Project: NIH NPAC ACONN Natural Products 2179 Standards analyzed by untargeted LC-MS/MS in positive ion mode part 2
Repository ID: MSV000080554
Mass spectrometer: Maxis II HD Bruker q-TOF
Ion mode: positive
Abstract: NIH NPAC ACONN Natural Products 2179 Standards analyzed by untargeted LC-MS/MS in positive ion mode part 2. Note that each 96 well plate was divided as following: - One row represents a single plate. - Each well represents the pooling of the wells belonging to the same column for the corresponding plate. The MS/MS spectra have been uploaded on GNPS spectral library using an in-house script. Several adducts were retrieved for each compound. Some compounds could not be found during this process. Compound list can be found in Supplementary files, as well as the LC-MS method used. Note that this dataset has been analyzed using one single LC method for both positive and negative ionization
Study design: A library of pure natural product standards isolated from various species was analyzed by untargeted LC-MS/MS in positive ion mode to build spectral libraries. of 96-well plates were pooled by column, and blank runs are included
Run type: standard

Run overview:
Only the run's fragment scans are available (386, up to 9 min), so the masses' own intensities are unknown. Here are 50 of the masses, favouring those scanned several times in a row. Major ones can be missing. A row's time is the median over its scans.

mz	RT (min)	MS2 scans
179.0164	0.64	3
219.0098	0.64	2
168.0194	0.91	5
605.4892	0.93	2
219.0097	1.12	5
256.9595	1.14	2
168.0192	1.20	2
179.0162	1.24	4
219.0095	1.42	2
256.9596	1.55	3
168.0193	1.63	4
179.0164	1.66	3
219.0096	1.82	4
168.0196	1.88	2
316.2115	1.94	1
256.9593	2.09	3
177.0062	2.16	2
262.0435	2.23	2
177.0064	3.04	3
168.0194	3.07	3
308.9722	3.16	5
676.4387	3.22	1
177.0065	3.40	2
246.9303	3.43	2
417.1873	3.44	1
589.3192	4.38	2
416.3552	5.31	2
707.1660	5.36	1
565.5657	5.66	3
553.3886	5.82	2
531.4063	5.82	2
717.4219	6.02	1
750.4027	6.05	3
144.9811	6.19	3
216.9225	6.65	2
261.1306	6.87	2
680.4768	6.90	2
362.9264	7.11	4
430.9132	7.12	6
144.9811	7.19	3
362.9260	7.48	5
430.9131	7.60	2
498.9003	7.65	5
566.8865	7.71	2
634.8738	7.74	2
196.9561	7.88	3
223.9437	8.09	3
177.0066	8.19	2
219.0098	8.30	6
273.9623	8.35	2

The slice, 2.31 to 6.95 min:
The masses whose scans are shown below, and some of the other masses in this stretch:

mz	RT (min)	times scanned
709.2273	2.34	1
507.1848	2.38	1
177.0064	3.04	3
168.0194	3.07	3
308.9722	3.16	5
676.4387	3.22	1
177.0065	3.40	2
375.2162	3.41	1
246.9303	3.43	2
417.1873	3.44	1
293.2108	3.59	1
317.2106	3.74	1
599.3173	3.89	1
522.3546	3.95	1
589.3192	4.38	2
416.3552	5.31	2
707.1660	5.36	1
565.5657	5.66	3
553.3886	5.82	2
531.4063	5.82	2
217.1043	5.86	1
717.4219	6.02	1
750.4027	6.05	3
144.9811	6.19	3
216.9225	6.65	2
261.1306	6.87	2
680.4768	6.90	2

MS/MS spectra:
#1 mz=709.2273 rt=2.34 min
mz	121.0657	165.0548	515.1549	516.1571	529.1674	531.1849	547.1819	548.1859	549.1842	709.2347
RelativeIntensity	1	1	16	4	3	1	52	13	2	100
Nuezhenide, CC=C1C(OC2OC(CO)C(O)C(O)C2O)OC=C(C(=O)OC)C1CC(=O)OCC1OC(OCCc2ccc(O)cc2)C(O)C(O)C1O or a close isomer (C31H42O17, [M+Na]+). Estimated probability 0.98. Class: Saccharolipids.

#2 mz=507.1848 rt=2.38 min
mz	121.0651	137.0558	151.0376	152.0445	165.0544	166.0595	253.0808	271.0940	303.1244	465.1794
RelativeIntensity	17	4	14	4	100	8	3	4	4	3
The ion is C25H31O11+. Estimated probability 1.00.

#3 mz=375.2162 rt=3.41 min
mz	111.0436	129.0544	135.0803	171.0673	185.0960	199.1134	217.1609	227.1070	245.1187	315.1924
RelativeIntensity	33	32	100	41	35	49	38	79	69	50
The ion is C22H31O5+. Estimated probability 0.93.

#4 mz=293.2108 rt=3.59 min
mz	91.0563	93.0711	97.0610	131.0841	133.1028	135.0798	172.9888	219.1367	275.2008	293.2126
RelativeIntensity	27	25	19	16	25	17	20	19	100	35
The ion is C18H29O3+. Estimated probability 0.99.

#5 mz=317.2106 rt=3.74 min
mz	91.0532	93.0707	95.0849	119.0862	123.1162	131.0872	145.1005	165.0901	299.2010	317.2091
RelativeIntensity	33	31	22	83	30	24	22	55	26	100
The ion is C20H29O3+. Estimated probability 1.00.

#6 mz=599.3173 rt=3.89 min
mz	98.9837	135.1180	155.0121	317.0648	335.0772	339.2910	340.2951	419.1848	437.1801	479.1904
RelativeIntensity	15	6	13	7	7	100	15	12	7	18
Likely formula C27H51O12P ([M+H]+, ion C27H52O12P+). Estimated probability 0.93. Class: Glycerophospholipids.

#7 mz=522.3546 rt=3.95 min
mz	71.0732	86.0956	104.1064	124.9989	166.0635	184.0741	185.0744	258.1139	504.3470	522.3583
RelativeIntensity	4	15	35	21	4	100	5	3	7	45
The ion is C26H53NO7P+. Estimated probability 1.00. Class: Glycerophospholipids.

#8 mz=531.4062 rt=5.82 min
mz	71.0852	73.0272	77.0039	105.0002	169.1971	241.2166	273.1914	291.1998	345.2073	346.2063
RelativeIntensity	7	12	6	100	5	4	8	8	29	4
Likely formula C30H58O5S ([M+H]+, ion C30H59O5S+). Estimated probability 0.98. Class: Carboxylic acids and derivatives.
Chance of each structure for C30H58O5S [M+H]+:
Didodecyl 3,3'-sulphinylbispropionate, CCCCCCCCCCCCOC(=O)CC[S+]([O-])CCC(=O)OCCCCCCCCCCCC: 44%
CCCCCCCCCCCCOC(=O)CCSCCC(=O)OCCCCCCC(O)CCCCC: 4%
CCCCCCCCCCCCOC(=O)CCSCC(O)C(=O)OCCCCCCCCCCCC: 3%
CCCCCCCCCCCCOC(=O)CCSCCC(=O)OCCCCCCCCCCCCO (in silico): 3%
not listed: 46%

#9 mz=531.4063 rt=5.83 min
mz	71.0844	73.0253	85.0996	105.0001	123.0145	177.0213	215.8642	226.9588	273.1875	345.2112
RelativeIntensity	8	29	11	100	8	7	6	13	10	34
Likely formula C30H58O5S ([M+H]+, ion C30H59O5S+). Estimated probability 0.94. Class: Carboxylic acids and derivatives.

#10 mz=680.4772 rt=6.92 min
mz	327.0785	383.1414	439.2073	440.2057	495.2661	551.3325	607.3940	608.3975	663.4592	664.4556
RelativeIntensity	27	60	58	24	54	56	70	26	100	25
The ion is C42H67NO4P+. Estimated probability 0.94. Class: Organic phosphoric acids and derivatives.

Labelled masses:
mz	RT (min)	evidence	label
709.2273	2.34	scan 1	Nuezhenide or an isomer, C31H42O17 [M+Na]+
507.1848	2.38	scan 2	C25H31O11+
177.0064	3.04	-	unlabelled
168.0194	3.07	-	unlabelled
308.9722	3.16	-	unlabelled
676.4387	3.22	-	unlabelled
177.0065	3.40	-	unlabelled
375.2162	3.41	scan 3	C22H31O5+
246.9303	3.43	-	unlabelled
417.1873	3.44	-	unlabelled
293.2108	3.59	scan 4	C18H29O3+
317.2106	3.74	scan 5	C20H29O3+
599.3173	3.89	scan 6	probably C27H51O12P [M+H]+
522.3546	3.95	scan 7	C26H53NO7P+
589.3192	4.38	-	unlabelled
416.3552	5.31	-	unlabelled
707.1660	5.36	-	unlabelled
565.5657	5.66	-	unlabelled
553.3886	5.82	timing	probably [M+Na]+ of the molecule that gives 531.4063 (C30H58O5S)
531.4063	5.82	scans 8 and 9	probably C30H58O5S [M+H]+
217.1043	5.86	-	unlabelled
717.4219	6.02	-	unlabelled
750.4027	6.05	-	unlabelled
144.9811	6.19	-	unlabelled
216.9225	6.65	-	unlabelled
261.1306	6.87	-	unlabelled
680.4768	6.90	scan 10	C42H67NO4P+

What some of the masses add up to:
- At 5.82 min, 2 masses probably come from one molecule, C30H58O5S: 531.4063 [M+H]+ and 553.3886 [M+Na]+.